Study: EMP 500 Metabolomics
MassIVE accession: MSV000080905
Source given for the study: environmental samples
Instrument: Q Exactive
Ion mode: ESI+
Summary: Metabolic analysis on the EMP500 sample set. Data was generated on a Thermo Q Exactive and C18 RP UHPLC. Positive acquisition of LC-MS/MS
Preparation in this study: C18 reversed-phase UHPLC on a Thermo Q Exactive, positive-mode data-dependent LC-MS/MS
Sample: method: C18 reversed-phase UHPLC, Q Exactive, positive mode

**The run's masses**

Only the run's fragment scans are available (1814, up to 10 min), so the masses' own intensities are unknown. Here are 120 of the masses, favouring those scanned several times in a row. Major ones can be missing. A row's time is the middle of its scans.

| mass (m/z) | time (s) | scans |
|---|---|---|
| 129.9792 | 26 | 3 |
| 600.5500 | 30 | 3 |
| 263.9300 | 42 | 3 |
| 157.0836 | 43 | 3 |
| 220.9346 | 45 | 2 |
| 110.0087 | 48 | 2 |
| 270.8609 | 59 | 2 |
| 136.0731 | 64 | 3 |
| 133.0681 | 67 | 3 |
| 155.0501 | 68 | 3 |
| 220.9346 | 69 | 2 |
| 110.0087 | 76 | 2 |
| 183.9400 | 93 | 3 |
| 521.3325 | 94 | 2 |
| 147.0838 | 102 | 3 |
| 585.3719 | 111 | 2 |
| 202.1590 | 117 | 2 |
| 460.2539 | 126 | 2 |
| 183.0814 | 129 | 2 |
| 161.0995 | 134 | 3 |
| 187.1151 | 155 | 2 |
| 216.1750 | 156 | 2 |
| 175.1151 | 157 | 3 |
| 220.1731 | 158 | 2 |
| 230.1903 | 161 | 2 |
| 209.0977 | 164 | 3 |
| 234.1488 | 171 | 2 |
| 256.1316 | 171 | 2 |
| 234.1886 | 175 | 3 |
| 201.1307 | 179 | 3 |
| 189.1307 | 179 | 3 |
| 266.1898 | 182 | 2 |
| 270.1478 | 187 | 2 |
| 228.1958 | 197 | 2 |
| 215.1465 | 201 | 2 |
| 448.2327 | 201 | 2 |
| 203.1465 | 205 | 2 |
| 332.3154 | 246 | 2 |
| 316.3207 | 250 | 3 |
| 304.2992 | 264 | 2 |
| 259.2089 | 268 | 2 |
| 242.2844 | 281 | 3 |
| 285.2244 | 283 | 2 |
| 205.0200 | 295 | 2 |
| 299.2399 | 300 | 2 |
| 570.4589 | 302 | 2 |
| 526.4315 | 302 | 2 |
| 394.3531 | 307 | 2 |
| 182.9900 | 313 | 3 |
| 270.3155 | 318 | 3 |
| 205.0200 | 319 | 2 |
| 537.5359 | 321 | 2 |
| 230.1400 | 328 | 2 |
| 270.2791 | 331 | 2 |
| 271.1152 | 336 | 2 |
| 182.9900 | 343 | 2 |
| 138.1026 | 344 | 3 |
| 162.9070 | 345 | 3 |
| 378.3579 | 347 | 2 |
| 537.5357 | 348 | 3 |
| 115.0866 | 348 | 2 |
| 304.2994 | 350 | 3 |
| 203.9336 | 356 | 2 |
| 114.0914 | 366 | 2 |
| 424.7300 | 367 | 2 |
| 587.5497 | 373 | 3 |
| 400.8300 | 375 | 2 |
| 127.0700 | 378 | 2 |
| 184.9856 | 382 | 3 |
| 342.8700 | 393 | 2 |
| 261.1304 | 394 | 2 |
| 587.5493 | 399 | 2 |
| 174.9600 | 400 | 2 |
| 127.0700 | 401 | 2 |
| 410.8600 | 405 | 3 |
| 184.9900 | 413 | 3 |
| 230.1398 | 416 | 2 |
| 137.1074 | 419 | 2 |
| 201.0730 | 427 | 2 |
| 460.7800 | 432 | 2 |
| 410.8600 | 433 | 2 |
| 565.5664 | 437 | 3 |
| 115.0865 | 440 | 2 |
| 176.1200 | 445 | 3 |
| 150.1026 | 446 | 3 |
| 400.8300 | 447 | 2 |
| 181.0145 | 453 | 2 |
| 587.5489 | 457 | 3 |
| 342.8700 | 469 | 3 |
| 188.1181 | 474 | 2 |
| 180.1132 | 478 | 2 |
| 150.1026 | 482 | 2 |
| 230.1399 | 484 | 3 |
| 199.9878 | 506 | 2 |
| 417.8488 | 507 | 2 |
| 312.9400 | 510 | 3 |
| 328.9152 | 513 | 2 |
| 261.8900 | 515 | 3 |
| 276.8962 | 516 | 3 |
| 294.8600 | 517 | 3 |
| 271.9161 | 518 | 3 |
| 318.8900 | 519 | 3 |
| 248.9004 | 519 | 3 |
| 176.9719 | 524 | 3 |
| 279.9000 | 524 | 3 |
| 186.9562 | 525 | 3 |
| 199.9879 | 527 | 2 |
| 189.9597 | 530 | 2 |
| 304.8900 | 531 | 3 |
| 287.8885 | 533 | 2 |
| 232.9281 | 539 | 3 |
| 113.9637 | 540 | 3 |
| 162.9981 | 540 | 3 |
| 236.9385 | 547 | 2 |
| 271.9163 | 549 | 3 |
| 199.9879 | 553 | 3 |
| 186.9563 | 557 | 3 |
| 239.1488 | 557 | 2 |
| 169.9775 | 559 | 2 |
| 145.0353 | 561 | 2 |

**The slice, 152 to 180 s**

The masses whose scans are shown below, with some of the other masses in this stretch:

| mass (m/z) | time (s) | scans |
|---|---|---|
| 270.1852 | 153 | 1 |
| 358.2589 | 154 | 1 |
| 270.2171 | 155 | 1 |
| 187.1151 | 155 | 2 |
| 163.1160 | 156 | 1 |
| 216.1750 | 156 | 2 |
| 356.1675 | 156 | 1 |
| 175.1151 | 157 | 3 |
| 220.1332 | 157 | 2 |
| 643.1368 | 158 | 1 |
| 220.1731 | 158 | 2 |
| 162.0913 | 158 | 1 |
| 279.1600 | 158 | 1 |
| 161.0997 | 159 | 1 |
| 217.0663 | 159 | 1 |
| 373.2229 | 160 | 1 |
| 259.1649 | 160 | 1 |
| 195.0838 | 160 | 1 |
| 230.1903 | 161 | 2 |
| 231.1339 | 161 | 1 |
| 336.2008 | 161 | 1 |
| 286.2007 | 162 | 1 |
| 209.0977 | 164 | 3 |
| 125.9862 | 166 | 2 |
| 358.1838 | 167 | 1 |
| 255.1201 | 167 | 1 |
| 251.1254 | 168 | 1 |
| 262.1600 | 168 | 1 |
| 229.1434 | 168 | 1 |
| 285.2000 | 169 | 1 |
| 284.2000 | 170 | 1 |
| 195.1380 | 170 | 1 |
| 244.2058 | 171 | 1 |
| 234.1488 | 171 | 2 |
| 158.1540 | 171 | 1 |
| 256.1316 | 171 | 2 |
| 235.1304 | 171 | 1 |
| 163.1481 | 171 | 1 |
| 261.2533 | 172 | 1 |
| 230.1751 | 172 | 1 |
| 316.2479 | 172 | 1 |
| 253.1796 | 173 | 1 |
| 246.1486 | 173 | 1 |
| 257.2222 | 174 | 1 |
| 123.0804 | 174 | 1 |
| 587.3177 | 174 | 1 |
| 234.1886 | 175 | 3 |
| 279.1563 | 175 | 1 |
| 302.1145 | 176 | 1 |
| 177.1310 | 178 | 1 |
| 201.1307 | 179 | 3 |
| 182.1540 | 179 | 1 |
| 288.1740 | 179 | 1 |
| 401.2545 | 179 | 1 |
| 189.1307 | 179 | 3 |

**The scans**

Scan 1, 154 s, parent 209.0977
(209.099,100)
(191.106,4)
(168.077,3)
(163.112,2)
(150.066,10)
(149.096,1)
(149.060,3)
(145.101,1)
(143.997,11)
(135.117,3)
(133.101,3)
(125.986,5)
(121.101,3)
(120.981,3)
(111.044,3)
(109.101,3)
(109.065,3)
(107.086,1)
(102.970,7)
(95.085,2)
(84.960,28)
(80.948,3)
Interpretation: Small ions: 135.117 C10H15+, 133.101 C10H13+, 121.101 C9H13+, 109.101 C8H13+, 95.085 C7H11+. No formula scored well. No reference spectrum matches.

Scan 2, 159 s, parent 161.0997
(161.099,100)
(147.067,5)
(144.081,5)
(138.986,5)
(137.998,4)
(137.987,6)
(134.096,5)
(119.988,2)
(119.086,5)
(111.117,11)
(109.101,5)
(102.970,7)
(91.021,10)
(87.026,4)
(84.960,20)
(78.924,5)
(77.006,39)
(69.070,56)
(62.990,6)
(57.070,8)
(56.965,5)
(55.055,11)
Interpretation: Ion C8H17OS+, likely [M+H]+ of C8H16OS; structure open.
Assigned peaks: 161.099 precursor; 111.117 C8H15+ (H2OS lost); 109.101 C8H13+; 91.021 C3H7OS+ (C5H10 lost); 87.026 C4H7S+ (C4H10O lost); 77.006 C2H5OS+ (C6H12 lost); 69.070 C5H9+ (C3H8OS lost); 62.990 CH3OS+ (C7H14 lost); 57.070 C4H9+; 55.055 C4H7+
Possible structures for C8H16OS [M+H]+ (probability): 0.22 1-sulfinyloctane, CCCCCCCC=S=O; 0.04 3-butyl-1-oxido-2,3,4,5-tetrahydrothiophen-1-ium, CCCCC1CC[S+]([O-])C1; 0.04 2,4,6-trimethylthiane 1-oxide, CC1CC(C)S(=O)C(C)C1; 0.70 none of these

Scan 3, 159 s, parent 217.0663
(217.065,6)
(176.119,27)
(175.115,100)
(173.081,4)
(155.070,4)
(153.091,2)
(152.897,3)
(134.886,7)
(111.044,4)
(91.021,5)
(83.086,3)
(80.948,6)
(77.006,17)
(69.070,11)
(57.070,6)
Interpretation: Small ions: 69.070 C5H9+, 57.070 C4H9+. No formula scored well. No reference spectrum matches.

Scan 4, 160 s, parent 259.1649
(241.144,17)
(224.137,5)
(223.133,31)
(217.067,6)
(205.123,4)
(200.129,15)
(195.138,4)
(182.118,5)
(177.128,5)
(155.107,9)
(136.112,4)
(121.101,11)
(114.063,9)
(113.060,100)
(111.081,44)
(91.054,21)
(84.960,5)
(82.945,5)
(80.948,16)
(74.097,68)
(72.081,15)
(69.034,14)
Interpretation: Best ion formula, uncertain: C12H23N2O4+. Likely class: Carboxylic acids and derivatives.
Assigned peaks: 200.129 C10H18NO3+ (C2H5NO lost); 182.118 C10H16NO2+ (C2H7NO2 lost); 155.107 C9H15O2+; 136.112 C9H14N+; 121.101 C9H13+; 113.060 C6H9O2+; 111.081 C7H11O+; 91.054 C7H7+; 74.097 C4H12N+; 72.081 C4H10N+; 69.034 C4H5O+

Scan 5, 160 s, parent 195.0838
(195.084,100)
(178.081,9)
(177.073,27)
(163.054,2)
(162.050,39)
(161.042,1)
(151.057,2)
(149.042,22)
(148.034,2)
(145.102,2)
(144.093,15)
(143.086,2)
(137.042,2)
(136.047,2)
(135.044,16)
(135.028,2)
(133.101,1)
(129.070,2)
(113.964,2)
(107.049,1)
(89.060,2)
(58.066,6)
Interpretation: Ion C11H15OS+, likely [M+H]+ of C11H14OS; structure open.
Assigned peaks: 195.084 precursor; 178.081 C11H14S+•; 177.073 C11H13S+ (H2O lost); 162.050 C10H10S+•; 151.057 C9H11S+ (C2H4O lost); 149.042 C9H9S+ (C2H6O lost); 145.102 C11H13+ (H2OS lost); 144.093 C11H12+•; 143.086 C11H11+; 137.042 C8H9S+ (C3H6O lost); 129.070 C10H9+

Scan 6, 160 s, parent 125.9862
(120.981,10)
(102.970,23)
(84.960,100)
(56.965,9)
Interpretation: Reads as calcium adduct ion (CaC3H4NO2+).

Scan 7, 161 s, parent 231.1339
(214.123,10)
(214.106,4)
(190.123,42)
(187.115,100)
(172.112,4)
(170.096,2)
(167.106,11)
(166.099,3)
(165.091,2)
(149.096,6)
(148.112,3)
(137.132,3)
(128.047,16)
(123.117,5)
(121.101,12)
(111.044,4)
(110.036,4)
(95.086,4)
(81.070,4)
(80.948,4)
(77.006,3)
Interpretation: Best ion formula, uncertain: C10H19N2O4+. This spectrum alone may not be enough to confirm it.

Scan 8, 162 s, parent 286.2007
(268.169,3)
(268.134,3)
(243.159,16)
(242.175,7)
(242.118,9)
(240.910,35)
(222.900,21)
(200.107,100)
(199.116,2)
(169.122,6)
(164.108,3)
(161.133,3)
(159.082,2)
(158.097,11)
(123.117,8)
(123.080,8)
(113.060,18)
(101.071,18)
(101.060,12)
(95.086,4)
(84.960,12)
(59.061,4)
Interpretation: Best ion formula, uncertain: C15H28NO4+. A better scan would help confirm this. Some main peaks are unassigned, so the spectrum may be mixed.

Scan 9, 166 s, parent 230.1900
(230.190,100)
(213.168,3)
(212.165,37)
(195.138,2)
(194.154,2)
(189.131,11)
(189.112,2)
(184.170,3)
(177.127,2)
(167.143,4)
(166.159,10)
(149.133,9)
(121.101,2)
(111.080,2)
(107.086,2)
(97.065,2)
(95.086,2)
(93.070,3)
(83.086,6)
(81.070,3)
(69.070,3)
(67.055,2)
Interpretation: Best ion formula, uncertain: C16H24N+. This ion alone may not settle the call.

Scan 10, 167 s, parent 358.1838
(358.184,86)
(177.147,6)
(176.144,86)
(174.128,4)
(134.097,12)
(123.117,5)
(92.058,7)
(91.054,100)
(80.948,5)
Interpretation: Best ion formula, uncertain: C15H29NNaO7+. This ion alone may not settle the call.
Assigned peaks: 358.184 precursor; 176.144 C12H18N+; 134.097 C9H12N+; 123.117 C9H15+; 91.054 C7H7+

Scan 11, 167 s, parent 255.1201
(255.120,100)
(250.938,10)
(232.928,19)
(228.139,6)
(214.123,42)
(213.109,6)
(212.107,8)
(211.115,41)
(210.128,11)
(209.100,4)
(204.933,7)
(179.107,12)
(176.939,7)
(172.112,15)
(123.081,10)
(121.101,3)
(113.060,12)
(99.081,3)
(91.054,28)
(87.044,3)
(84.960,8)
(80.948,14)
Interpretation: Best ion formula, uncertain: C11H20NaO5+. This ion alone may not settle the call.

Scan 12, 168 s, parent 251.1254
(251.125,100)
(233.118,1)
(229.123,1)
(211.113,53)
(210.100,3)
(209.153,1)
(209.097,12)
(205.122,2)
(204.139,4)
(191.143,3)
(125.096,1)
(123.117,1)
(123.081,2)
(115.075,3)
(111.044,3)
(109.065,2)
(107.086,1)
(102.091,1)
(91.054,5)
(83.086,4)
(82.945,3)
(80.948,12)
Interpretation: Best ion formula, uncertain: C12H20NaO4+. A better scan would help confirm this.

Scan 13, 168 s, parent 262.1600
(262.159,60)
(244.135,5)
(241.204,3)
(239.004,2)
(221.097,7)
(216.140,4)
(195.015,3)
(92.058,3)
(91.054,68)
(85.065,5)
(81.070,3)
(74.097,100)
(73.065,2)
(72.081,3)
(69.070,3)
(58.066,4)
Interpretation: Ranked ion formulas (unconfirmed): C19H20N+, score 0.74. If C19H20N+: peaks explained: 91.054 C7H7+, 74.097 C4H12N+. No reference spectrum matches.

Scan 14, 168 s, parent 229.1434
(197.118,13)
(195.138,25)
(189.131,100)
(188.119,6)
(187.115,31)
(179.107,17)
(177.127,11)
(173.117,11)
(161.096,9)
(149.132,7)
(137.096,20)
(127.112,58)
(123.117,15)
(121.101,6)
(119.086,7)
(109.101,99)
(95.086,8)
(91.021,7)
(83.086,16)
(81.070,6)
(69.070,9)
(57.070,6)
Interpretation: Ion C12H21O4+, likely [M+H]+ of C12H20O4; structure open. Likely class: Keto acids and derivatives.
Assigned peaks: 197.118 C11H17O3+ (CH4O lost); 179.107 C11H15O2+; 173.117 C9H17O3+ (C3H4O lost); 161.096 C11H13O+; 149.132 C11H17+ (CH4O4 lost); 137.096 C9H13O+ (C3H8O3 lost); 127.112 C8H15O+; 123.117 C9H15+; 121.101 C9H13+; 119.086 C9H11+; 109.101 C8H13+; 95.086 C7H11+; 83.086 C6H11+; 81.070 C6H9+; 69.070 C5H9+; 57.070 C4H9+

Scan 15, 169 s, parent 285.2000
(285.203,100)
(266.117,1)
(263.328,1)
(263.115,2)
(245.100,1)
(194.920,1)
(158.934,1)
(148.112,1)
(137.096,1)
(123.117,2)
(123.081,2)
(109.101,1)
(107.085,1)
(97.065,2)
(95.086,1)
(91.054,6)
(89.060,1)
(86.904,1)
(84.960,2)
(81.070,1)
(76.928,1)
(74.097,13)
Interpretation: Small ions: 123.117 C9H15+, 123.081 C8H11O+, 109.101 C8H13+, 107.085 C8H11+, 95.086 C7H11+, 81.070 C6H9+, 74.097 C4H12N+. Ranked ion formulas (unconfirmed): C15H29N2OS+, score 0.19. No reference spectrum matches.

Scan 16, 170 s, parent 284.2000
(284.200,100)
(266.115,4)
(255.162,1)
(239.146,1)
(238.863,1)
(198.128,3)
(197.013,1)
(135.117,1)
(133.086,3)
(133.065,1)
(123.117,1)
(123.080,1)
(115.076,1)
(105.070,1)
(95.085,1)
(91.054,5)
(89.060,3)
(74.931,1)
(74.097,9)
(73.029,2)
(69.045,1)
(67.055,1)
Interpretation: Ion C19H26NO+, likely [M+H]+ of C19H25NO; structure open. A better scan would help confirm this.
Assigned peaks: 284.200 precursor; 198.128 C14H16N+ (C5H10O lost); 135.117 C10H15+; 133.065 C9H9O+; 123.117 C9H15+; 123.080 C8H11O+; 105.070 C8H9+; 95.085 C7H11+; 91.054 C7H7+; 74.097 C4H12N+; 67.055 C5H7+
Possible structures for C19H25NO [M+H]+ (probability): 0.08 CC1=CC(C)(C)N=C2CC3(C)CC(=O)C(C(C)C)=CC3=C12; 0.04 CC1=CC(C)(C)N=C2CC3(C)CC(=O)C(C(C)C)=C3C=C12; 0.04 CC1=CC(C)(C)N=C2CC3(C(C)C)CC(=O)C(C)=C3C=C12; 0.84 none of these

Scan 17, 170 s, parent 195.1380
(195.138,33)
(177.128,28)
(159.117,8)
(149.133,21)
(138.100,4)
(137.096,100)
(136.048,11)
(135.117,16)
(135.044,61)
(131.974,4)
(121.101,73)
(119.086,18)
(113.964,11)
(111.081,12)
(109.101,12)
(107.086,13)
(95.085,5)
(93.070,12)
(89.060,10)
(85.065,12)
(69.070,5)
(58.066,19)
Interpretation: The ion is C12H19O2+. A better scan would help confirm this.
Assigned peaks: 195.138 precursor; 177.128 C12H17O+ (H2O lost); 159.117 C12H15+ (2 H2O lost); 149.133 C11H17+ (CH2O2 lost); 137.096 C9H13O+ (C3H6O lost); 135.117 C10H15+ (C2H4O2 lost); 121.101 C9H13+ (C3H6O2 lost); 119.086 C9H11+ (C3H8O2 lost); 111.081 C7H11O+ (C5H8O lost); 109.101 C8H13+ (C4H6O2 lost); 107.086 C8H11+ (C4H8O2 lost); 95.085 C7H11+; 93.070 C7H9+; 85.065 C5H9O+; 69.070 C5H9+

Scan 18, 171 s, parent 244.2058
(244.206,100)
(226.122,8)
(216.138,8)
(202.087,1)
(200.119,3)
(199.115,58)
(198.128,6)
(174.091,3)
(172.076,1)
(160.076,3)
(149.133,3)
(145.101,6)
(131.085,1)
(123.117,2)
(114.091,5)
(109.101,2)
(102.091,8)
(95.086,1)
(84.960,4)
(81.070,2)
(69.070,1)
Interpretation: The ion is C17H26N+. A better scan would help confirm this.

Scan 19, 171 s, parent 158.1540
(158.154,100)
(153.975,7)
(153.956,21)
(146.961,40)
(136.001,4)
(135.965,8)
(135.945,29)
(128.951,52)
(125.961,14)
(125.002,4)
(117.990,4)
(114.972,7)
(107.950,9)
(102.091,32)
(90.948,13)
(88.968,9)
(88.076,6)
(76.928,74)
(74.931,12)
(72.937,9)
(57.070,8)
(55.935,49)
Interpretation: Best ion formula, uncertain: C9H20NO+. Some main peaks are unassigned, so the spectrum may be mixed.

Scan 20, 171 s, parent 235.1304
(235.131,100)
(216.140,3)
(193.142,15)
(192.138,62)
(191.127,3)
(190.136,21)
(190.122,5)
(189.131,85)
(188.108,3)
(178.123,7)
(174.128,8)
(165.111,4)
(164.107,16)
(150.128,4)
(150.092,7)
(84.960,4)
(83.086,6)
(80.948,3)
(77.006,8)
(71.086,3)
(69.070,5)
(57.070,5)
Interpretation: The ion is C12H20NaO3+. This ion alone may not settle the call. Some main peaks are unassigned, so the spectrum may be mixed.

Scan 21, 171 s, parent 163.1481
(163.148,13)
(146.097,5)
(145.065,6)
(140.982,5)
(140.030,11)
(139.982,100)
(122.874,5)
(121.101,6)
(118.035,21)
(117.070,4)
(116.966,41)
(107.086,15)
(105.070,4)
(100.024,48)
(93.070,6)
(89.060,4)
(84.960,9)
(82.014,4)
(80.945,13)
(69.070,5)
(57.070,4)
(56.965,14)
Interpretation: The ion is C12H19+. A better scan would help confirm this. Some main peaks are unassigned, so the spectrum may be mixed.

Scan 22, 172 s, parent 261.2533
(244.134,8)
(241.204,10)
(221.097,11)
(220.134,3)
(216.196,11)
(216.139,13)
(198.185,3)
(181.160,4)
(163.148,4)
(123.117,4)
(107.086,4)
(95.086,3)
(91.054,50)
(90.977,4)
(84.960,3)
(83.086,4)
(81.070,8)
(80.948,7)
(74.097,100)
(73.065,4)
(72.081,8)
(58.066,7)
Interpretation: Neutral losses: C2H7N to 216.196. Small ions: 74.097 C4H12N+, 72.081 C4H10N+, 58.066 C3H8N+. Ranked ion formulas (unconfirmed): C14H33N2O2+, score 0.09. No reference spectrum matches.

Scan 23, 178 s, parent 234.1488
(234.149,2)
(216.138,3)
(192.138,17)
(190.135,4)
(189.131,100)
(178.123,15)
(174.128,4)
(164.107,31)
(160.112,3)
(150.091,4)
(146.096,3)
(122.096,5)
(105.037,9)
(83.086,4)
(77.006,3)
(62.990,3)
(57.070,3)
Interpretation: The ion is C14H20NO2+. Some main peaks are unassigned, so the spectrum may be mixed.

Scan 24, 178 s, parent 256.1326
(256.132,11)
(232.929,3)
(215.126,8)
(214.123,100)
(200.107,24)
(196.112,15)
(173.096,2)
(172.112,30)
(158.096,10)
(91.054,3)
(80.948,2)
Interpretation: Ion C14H19NNaO2+, likely [M+Na]+ of C14H19NO2; structure open. This ion alone may not settle the call.
Assigned peaks: 256.132 precursor; 214.123 C14H16NO+; 200.107 C13H14NO+; 196.112 C14H14N+; 172.112 C12H14N+ (C2H5NaO2 lost); 158.096 C11H12N+ (C3H7NaO2 lost)

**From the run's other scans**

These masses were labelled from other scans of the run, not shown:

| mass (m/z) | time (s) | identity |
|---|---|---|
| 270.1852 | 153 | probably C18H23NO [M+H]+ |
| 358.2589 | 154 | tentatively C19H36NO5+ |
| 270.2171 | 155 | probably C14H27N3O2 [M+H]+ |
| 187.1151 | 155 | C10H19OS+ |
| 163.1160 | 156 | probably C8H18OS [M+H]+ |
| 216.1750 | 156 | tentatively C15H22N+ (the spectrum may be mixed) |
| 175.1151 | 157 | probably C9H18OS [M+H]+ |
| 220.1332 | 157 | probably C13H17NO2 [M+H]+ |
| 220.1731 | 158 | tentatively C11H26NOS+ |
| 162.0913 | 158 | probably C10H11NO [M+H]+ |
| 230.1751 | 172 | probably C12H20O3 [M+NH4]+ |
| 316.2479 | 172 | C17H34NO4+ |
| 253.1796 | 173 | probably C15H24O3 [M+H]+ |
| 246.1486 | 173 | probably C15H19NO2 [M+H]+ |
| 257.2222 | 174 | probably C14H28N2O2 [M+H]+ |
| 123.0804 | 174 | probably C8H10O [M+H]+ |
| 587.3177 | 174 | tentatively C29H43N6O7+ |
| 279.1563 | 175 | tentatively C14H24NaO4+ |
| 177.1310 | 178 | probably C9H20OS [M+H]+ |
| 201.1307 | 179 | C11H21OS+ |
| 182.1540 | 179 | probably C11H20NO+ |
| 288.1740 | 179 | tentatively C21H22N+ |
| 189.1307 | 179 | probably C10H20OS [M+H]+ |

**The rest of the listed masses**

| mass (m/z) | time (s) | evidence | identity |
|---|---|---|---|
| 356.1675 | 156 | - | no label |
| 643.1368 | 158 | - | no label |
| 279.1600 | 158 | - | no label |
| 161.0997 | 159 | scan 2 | probably C8H16OS [M+H]+ |
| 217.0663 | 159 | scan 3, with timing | probably [M+Na]+ of the molecule that gives 195.0838 (C11H14OS) |
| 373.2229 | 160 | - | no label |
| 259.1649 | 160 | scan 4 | tentatively C12H23N2O4+ |
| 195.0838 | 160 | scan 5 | probably C11H14OS [M+H]+ |
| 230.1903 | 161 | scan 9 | tentatively C16H24N+ |
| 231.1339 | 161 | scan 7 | tentatively C10H19N2O4+ |
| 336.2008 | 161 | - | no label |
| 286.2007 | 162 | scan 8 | tentatively C15H28NO4+ (the spectrum may be mixed) |
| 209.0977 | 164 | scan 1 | no label |
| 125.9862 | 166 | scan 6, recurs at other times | probably a calcium adduct ion (perhaps background, or a peak's tail) |
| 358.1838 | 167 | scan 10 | tentatively C15H29NNaO7+ |
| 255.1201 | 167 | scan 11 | tentatively C11H20NaO5+ |
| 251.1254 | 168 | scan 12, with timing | probably [M+Na]+ of the molecule that gives 229.1434 (C12H20O4) |
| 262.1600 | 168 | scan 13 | no label |
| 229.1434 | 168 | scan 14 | probably C12H20O4 [M+H]+ |
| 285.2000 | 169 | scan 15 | no label |
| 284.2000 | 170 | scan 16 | probably C19H25NO [M+H]+ |
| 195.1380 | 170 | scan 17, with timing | probably [M+H-H2O]+ of the molecule that gives 230.1751 (C12H20O3) |
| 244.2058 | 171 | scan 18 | probably C17H26N+ |
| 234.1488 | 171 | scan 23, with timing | probably [M+H]+ of the molecule that gives 256.1316 (C14H19NO2) |
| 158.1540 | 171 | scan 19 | tentatively C9H20NO+ (the spectrum may be mixed) |
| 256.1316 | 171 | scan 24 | probably C14H19NO2 [M+Na]+ |
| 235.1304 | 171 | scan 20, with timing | probably [M+Na]+ of the molecule that gives 230.1751 (C12H20O3) |
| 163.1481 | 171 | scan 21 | probably C12H19+ (the spectrum may be mixed) |
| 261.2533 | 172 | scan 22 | no label |
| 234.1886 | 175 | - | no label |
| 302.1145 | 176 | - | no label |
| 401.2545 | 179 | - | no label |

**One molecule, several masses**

- At 160 s, 2 masses probably come from one molecule, C11H14OS: 195.0838 [M+H]+ and 217.0663 [M+Na]+.
- At 168 s, 2 masses probably come from one molecule, C12H20O4: 229.1434 [M+H]+ and 251.1254 [M+Na]+.
- At 171 s, 2 masses probably come from one molecule, C14H19NO2: 256.1316 [M+Na]+ and 234.1488 [M+H]+.
- At 172 s, 3 masses probably come from one molecule, C12H20O3: 230.1751 [M+NH4]+, 235.1304 [M+Na]+ and 195.1380 [M+H-H2O]+.